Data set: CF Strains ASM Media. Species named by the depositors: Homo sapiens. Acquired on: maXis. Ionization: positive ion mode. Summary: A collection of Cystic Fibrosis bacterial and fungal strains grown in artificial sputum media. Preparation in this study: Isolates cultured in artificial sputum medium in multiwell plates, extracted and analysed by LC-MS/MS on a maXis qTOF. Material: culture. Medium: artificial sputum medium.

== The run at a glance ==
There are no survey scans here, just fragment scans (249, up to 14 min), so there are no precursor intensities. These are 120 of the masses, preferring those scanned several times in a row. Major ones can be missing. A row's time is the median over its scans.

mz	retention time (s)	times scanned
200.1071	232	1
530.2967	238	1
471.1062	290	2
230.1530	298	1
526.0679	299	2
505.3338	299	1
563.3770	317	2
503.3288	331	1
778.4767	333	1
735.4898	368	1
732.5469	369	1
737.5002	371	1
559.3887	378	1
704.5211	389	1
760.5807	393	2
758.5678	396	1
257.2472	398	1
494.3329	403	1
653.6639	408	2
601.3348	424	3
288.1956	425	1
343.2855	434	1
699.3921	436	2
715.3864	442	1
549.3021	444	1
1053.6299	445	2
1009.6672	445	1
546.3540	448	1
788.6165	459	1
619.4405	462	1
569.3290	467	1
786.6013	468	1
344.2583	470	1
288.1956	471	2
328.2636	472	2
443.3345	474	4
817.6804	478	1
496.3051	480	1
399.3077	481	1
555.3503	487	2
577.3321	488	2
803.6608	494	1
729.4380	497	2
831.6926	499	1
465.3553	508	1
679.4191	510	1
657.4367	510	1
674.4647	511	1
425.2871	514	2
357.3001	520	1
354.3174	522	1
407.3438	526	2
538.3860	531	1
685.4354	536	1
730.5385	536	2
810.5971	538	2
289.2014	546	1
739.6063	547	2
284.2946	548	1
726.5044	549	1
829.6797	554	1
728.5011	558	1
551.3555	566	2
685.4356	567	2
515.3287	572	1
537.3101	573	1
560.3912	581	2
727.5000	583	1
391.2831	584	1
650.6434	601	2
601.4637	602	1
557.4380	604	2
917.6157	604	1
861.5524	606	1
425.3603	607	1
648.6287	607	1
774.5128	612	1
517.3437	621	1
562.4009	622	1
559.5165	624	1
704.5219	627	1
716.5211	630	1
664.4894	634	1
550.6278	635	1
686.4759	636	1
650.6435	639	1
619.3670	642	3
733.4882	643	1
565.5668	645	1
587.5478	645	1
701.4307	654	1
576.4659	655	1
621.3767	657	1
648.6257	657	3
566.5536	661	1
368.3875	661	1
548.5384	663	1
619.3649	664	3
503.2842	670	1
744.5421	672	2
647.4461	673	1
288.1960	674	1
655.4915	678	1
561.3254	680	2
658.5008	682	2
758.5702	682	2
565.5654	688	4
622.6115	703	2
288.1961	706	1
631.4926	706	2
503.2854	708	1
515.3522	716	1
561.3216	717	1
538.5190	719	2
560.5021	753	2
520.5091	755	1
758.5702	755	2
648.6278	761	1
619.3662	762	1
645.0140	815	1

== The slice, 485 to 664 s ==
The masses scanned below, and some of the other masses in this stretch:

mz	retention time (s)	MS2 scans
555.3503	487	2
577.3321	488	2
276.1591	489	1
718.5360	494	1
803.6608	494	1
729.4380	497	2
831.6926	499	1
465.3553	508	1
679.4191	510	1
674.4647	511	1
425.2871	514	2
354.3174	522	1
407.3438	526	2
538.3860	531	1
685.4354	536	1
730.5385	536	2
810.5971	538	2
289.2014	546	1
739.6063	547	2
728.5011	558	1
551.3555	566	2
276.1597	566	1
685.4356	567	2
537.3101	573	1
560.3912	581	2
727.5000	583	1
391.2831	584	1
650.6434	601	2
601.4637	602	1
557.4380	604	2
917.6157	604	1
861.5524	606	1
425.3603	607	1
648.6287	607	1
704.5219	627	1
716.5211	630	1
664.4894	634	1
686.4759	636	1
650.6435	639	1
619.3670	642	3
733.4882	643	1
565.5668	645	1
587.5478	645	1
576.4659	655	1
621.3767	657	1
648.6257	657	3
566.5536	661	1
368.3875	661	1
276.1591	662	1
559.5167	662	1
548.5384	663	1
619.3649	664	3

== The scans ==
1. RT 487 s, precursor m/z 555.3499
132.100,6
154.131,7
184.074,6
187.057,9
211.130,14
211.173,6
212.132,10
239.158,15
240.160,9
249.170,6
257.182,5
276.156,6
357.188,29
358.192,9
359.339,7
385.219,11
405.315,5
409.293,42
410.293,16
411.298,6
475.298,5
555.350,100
[M+Na]+ of C28H52O9; a weak lead is CCCCCCCCCC(CC(=O)O)OC(=O)CC(CCCCCCC)OC1OC(C)C(O)C(O)C1O or something close to it. Likely class: Fatty Acyls. This scan alone may not settle the call.
Peaks:
  m/z 555.350 C28H52NaO9+ precursor
  m/z 409.293 C22H42NaO5+
  m/z 357.188 C16H30NaO7+
  m/z 249.170 C12H25O5+
  m/z 211.130 C10H20NaO3+
  m/z 187.057 C6H12NaO5+
Candidates for C28H52O9 [M+Na]+, with the chance of each:
  CCCCCCCCCC(CC(=O)O)OC(=O)CC(CCCCCCC)OC1OC(C)C(O)C(O)C1O: 0.36
  CCCCCCCCCC(CC(=O)OC(CCCCCCC)CC(=O)O)OC1OC(C)C(O)C(O)C1O: 0.13
  other: 0.51

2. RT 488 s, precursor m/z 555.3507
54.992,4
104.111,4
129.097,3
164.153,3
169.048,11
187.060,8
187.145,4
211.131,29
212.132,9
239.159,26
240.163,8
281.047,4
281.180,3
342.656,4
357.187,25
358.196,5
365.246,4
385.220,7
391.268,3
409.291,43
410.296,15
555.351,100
[M+Na]+ of C28H52O9; a weak lead is CCCCCCCCCC(CC(=O)O)OC(=O)CC(CCCCCCC)OC1OC(C)C(O)C(O)C1O or something close to it. Likely class: Fatty Acyls.
Peaks:
  m/z 555.351 C28H52NaO9+ precursor
  m/z 409.291 C22H42NaO5+
  m/z 391.268 C20H39O7+
  m/z 357.187 C16H30NaO7+
  m/z 211.131 C10H20NaO3+
  m/z 187.060 C8H11O5+
  m/z 169.048 C6H10NaO4+
Candidates for C28H52O9 [M+Na]+, with the chance of each:
  CCCCCCCCCC(CC(=O)O)OC(=O)CC(CCCCCCC)OC1OC(C)C(O)C(O)C1O: 0.40
  CCCCCCCCCC(CC(=O)OC(CCCCCCC)CC(=O)O)OC1OC(C)C(O)C(O)C1O: 0.15
  other: 0.45

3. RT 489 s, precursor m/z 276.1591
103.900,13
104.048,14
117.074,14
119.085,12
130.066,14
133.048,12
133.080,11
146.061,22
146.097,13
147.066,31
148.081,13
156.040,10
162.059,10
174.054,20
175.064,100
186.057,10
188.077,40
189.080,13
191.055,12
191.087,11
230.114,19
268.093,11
Likely formula C16H21NO3 ([M+H]+, ion C16H22NO3+).

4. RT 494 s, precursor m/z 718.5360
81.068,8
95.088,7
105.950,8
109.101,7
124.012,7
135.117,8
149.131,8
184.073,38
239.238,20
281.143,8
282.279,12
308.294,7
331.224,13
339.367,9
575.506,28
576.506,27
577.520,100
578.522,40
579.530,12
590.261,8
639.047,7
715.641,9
The ion is C39H77NO8P+. Likely class: Glycerophospholipids.
Peaks:
  m/z 577.520 C37H69O4+
  m/z 575.506 C37H67O4+
  m/z 331.224 C21H31O3+
  m/z 308.294 C20H38NO+
  m/z 282.279 C18H36NO+
  m/z 239.238 C16H31O+
  m/z 184.073 C5H15NO4P+
  m/z 135.117 C10H15+
  m/z 109.101 C8H13+

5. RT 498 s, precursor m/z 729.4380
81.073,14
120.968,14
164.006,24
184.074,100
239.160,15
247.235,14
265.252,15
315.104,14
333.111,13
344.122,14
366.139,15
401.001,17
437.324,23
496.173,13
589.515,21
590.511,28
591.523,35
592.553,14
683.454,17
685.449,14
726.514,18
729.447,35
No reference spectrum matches. No confident formula. Mass differences fit CO2 to 685.449.

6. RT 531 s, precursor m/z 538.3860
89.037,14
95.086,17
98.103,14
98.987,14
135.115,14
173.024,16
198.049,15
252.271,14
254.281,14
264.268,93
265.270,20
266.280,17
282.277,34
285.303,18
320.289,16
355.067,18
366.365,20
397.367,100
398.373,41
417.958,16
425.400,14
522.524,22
Lipid: LPE 22:0 (C27H56NO7P, [M+H]+). The spectrum gives chain length, not branching or attachment site.
Peaks:
  m/z 397.367 C25H49O3+
  m/z 282.277 C18H36NO+
  m/z 264.268 C18H34N+
  m/z 95.086 C7H11+

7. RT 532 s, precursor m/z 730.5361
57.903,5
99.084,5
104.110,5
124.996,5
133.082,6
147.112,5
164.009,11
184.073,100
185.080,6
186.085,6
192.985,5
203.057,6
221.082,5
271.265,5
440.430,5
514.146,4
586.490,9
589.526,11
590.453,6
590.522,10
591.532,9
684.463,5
phosphatidylcholine; PC 32:2; C40H76NO8P; [M+H]+.
Peaks:
  m/z 591.532 C38H71O4+
  m/z 590.453 C32H65NO6P+
  m/z 271.265 C17H35O2+
  m/z 221.082 C12H13O4+
  m/z 185.080 C9H13O4+
  m/z 184.073 C5H15NO4P+

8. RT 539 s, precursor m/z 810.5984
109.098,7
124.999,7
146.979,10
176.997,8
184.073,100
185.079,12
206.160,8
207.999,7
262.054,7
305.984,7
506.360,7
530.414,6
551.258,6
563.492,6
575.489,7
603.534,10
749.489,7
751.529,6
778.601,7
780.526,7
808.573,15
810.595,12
Likely formula C46H84NO8P ([M+H]+, ion C46H85NO8P+). Likely class: Glycerophospholipids.
Peaks:
  m/z 810.595 C46H85NO8P+ precursor
  m/z 751.529 C43H76O8P+ loss of C3H9N
  m/z 603.534 C39H71O4+
  m/z 506.360 C26H53NO6P+
  m/z 207.999 C5H7NO6P+
  m/z 184.073 C5H15NO4P+
  m/z 124.999 C2H6O4P+

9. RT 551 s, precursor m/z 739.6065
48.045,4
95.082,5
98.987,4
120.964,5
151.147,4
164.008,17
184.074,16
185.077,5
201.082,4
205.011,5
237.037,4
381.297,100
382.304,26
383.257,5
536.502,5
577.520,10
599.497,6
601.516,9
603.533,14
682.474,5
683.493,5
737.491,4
The ion is C42H84NaO8+. This scan alone may not settle the call.
Peaks:
  m/z 601.516 C39H69O4+
  m/z 577.520 C35H70NaO4+

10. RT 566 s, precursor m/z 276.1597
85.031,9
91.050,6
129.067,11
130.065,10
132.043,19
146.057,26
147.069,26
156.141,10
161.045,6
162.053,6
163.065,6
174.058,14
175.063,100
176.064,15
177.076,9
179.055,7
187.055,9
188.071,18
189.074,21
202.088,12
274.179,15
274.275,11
Likely formula C16H21NO3 ([M+H]+, ion C16H22NO3+).
Peaks:
  m/z 202.088 C12H12NO2+ loss of C4H10O
  m/z 188.071 C11H10NO2+ loss of C5H12O
  m/z 130.065 C9H8N+

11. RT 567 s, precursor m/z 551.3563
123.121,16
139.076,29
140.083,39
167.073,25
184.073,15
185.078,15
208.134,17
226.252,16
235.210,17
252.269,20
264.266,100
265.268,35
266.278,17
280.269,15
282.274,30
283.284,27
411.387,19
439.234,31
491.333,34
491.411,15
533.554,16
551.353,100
Tentative composition C29H52NaO8+. This scan alone may not settle the call. Some main peaks are unassigned, so the spectrum may be mixed.

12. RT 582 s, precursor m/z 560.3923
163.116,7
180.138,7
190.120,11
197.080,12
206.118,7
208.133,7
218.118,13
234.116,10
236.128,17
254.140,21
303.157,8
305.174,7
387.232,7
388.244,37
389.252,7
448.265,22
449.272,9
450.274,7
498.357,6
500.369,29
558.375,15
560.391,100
Likely formula C31H55NO6 ([M+Na]+, ion C31H55NNaO6+).
Peaks:
  m/z 560.391 C31H55NNaO6+ precursor
  m/z 500.369 C29H51NNaO4+ loss of C2H4O2
  m/z 448.265 C23H39NNaO6+
  m/z 388.244 C21H35NNaO4+
  m/z 254.140 C13H20NO4+
  m/z 236.128 C13H18NO3+
  m/z 218.118 C13H16NO2+
  m/z 206.118 C12H16NO2+
  m/z 190.120 C10H17NNaO+
  m/z 180.138 C11H18NO+

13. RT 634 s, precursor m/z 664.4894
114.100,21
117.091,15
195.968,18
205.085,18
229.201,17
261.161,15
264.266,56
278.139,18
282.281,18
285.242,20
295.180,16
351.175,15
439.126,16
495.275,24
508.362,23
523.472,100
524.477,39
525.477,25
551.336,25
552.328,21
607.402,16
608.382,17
PE 30:0, C35H70NO8P, [M+H]+; phosphatidylethanolamine by its class-specific fragments.
Peaks:
  m/z 523.472 C33H63O4+
  m/z 285.242 C17H33O3+
  m/z 282.281 C18H36NO+
  m/z 278.139 C15H20NO4+
  m/z 261.161 C13H26O3P+
  m/z 205.085 C12H13O3+
  m/z 117.091 C6H13O2+

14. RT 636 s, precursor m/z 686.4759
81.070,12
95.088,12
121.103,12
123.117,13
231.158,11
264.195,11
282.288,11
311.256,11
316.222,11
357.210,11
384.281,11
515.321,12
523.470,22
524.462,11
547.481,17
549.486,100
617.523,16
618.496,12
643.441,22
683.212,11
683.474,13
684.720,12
Appears at about the same time as scan 13, and together they fit one molecule, C35H70NO8P, as [M+H]+ there and [M+Na]+ here. A weak lead: PE 30:0, C35H70NO8P, [M+Na]+. Another ion of the same compound would help confirm this.
Peaks:
  m/z 549.486 C33H66NaO4+
  m/z 231.158 C12H23O4+
  m/z 123.117 C9H15+
  m/z 81.070 C6H9+

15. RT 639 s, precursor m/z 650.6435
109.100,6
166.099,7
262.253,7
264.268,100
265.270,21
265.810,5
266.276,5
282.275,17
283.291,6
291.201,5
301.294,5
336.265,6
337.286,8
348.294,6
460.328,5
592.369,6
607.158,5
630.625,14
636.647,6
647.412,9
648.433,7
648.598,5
Probably Cer 42:1;O2, C42H83NO3, as [M+H]+.
Peaks:
  m/z 264.268 C18H34N+
  m/z 262.253 C18H32N+

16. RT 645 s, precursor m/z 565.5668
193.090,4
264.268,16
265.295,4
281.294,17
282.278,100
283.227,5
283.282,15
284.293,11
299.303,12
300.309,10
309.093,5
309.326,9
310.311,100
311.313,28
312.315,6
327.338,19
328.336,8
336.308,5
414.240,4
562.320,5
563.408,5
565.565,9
Likely N-[2-(hexadecanoylamino)ethyl]octadecanamide, CCCCCCCCCCCCCCCCCC(=O)NCCNC(=O)CCCCCCCCCCCCCCC or a close isomer (C36H72N2O2, [M+H]+). Likely class: Fatty Acyls.
Peaks:
  m/z 565.565 C36H73N2O2+ precursor
  m/z 327.338 C20H43N2O+
  m/z 310.311 C20H40NO+
  m/z 309.326 C20H41N2+
  m/z 284.293 C18H38NO+
  m/z 282.278 C18H36NO+
  m/z 281.294 C18H37N2+
  m/z 264.268 C18H34N+

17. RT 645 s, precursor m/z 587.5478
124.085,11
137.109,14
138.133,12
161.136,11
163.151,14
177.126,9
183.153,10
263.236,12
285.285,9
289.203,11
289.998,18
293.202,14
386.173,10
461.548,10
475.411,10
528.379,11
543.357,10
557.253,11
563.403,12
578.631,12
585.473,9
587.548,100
Comes out with scan 16, and together they fit one molecule, C36H72N2O2, as [M+H]+ there and [M+Na]+ here. The ion is then C36H72N2NaO2+.

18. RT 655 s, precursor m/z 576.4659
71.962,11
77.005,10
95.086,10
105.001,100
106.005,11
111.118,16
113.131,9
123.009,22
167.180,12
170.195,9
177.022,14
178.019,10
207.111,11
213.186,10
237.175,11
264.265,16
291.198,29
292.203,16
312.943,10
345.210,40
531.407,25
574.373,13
Tentative composition C32H66NO5S+.
Peaks:
  m/z 531.407 C30H59O5S+ loss of C2H7N
  m/z 291.198 C15H31O3S+
  m/z 213.186 C13H25O2+
  m/z 177.022 C6H9O4S+
  m/z 167.180 C12H23+
  m/z 113.131 C8H17+
  m/z 105.001 C3H5O2S+
  m/z 95.086 C7H11+
  m/z 77.005 C2H5OS+

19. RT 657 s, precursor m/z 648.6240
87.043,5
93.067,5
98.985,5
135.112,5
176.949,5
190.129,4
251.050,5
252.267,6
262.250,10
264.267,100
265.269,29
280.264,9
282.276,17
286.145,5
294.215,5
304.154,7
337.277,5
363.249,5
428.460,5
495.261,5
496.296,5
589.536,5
A weak lead: Cer 42:2;O2, C42H81NO3, [M+H]+.
Peaks:
  m/z 280.264 C18H34NO+
  m/z 264.267 C18H34N+
  m/z 252.267 C17H34N+
  m/z 87.043 C4H7O2+

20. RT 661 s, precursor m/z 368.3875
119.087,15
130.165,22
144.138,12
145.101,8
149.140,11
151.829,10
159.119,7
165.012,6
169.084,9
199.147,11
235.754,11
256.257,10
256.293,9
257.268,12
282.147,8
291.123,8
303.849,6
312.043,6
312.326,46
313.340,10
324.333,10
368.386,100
Tentative composition C24H50NO+. This scan alone may not settle the call.

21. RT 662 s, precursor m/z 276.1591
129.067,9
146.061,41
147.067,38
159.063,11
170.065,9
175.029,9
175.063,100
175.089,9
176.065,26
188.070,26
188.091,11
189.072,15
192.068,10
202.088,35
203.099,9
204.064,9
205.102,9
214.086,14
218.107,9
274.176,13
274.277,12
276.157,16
Likely formula C16H21NO3 ([M+H]+, ion C16H22NO3+).
Peaks:
  m/z 276.157 C16H22NO3+ precursor
  m/z 214.086 C13H12NO2+
  m/z 205.102 C16H13+
  m/z 204.064 C11H10NO3+ loss of C5H12
  m/z 202.088 C12H12NO2+ loss of C4H10O
  m/z 188.070 C11H10NO2+ loss of C5H12O
  m/z 146.061 C9H8NO+
Candidates for C16H21NO3 [M+H]+, with the chance of each:
  3-hydroxy-2-(7-hydroxyheptyl)-1H-quinolin-4-one, OCCCCCCCc1nc2ccccc2c(O)c1O (in silico): 0.11
  other: 0.89

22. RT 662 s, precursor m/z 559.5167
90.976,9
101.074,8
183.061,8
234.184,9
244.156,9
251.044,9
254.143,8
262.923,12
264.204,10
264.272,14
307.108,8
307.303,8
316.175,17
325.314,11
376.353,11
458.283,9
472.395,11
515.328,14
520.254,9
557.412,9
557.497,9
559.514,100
Tentative composition C34H68N2NaO2+. Another ion of the same compound would help confirm this.

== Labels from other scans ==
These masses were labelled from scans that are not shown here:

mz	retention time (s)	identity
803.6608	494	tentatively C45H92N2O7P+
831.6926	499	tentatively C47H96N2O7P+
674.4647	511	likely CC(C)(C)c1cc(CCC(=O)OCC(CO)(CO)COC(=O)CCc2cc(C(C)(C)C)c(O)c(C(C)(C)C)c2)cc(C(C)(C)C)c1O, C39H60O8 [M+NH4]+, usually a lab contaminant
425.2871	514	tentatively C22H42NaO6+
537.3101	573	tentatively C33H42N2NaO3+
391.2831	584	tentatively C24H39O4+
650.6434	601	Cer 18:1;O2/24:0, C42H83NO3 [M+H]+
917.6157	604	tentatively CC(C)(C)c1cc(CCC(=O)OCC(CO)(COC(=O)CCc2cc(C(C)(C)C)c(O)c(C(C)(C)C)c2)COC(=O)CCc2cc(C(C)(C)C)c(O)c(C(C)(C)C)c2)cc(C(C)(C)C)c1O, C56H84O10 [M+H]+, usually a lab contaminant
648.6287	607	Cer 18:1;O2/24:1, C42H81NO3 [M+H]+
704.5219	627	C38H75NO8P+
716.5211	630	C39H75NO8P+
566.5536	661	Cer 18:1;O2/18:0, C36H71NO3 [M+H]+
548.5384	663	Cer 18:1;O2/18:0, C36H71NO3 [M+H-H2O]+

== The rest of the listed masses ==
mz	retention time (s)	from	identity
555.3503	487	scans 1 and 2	tentatively CCCCCCCCCC(CC(=O)O)OC(=O)CC(CCCCCCC)OC1OC(C)C(O)C(O)C1O or an isomer, C28H52O9 [M+Na]+
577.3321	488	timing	probably [M+2Na-H]+ of the molecule that gives 555.3503 (C28H52O9)
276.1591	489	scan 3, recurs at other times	probably C16H21NO3 [M+H]+ (perhaps background, or a peak's tail)
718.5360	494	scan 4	C39H77NO8P+
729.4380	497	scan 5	unknown
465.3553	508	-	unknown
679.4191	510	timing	probably [M+Na]+ of the molecule that gives 674.4647 (C39H60O8), usually a lab contaminant
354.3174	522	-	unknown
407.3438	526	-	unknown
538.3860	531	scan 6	LPE 22:0, C27H56NO7P [M+H]+
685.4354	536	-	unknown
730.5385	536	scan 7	PC 32:2, C40H76NO8P [M+H]+
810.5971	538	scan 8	probably C46H84NO8P [M+H]+
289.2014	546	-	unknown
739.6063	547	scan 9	probably C42H84NaO8+
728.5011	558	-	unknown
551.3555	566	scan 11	tentatively C29H52NaO8+ (the spectrum may be mixed)
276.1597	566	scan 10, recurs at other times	probably C16H21NO3 [M+H]+ (perhaps background, or a peak's tail)
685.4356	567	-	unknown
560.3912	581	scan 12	probably C31H55NO6 [M+Na]+
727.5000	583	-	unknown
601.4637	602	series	likely a PEG-type polymer or detergent, in a series with steps of C2H4O
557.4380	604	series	likely a PEG-type polymer or detergent, in a series with steps of C2H4O
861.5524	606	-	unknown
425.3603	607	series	likely a PEG-type polymer or detergent, in a series with steps of C2H4O
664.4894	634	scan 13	PE 30:0, C35H70NO8P [M+H]+
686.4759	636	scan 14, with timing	probably [M+Na]+ of the molecule that gives 664.4894 (PE 30:0)
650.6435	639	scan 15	likely Cer 42:1;O2, C42H83NO3 [M+H]+
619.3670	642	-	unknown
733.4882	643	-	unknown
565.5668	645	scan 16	likely N-[2-(hexadecanoylamino)ethyl]octadecanamide or an isomer, C36H72N2O2 [M+H]+, usually a lab contaminant
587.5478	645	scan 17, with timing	probably [M+Na]+ of the molecule that gives 565.5668 (likely N-[2-(hexadecanoylamino)ethyl]octadecanamide or an isomer), usually a lab contaminant
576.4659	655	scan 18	tentatively C32H66NO5S+
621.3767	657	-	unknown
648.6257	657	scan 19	tentatively Cer 42:2;O2, C42H81NO3 [M+H]+
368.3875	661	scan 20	tentatively C24H50NO+
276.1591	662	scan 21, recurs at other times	probably C16H21NO3 [M+H]+ (perhaps background, or a peak's tail)
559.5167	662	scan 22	tentatively C34H68N2NaO2+
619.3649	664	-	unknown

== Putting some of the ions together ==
- At 487 s, 2 masses probably come from one molecule, tentatively CCCCCCCCCC(CC(=O)O)OC(=O)CC(CCCCCCC)OC1OC(C)C(O)C(O)C1O or an isomer (C28H52O9): 555.3503 [M+Na]+ and 577.3321 [M+2Na-H]+.
- At 511 s, 2 masses probably come from one molecule, likely CC(C)(C)c1cc(CCC(=O)OCC(CO)(CO)COC(=O)CCc2cc(C(C)(C)C)c(O)c(C(C)(C)C)c2)cc(C(C)(C)C)c1O (C39H60O8), usually a lab contaminant: 674.4647 [M+NH4]+ and 679.4191 [M+Na]+.
- At 634 s, 2 masses probably come from one molecule, PE 30:0 (C35H70NO8P): 664.4894 [M+H]+ and 686.4759 [M+Na]+.
- At 645 s, 2 masses probably come from one molecule, likely N-[2-(hexadecanoylamino)ethyl]octadecanamide or an isomer (C36H72N2O2), usually a lab contaminant: 565.5668 [M+H]+ and 587.5478 [M+Na]+.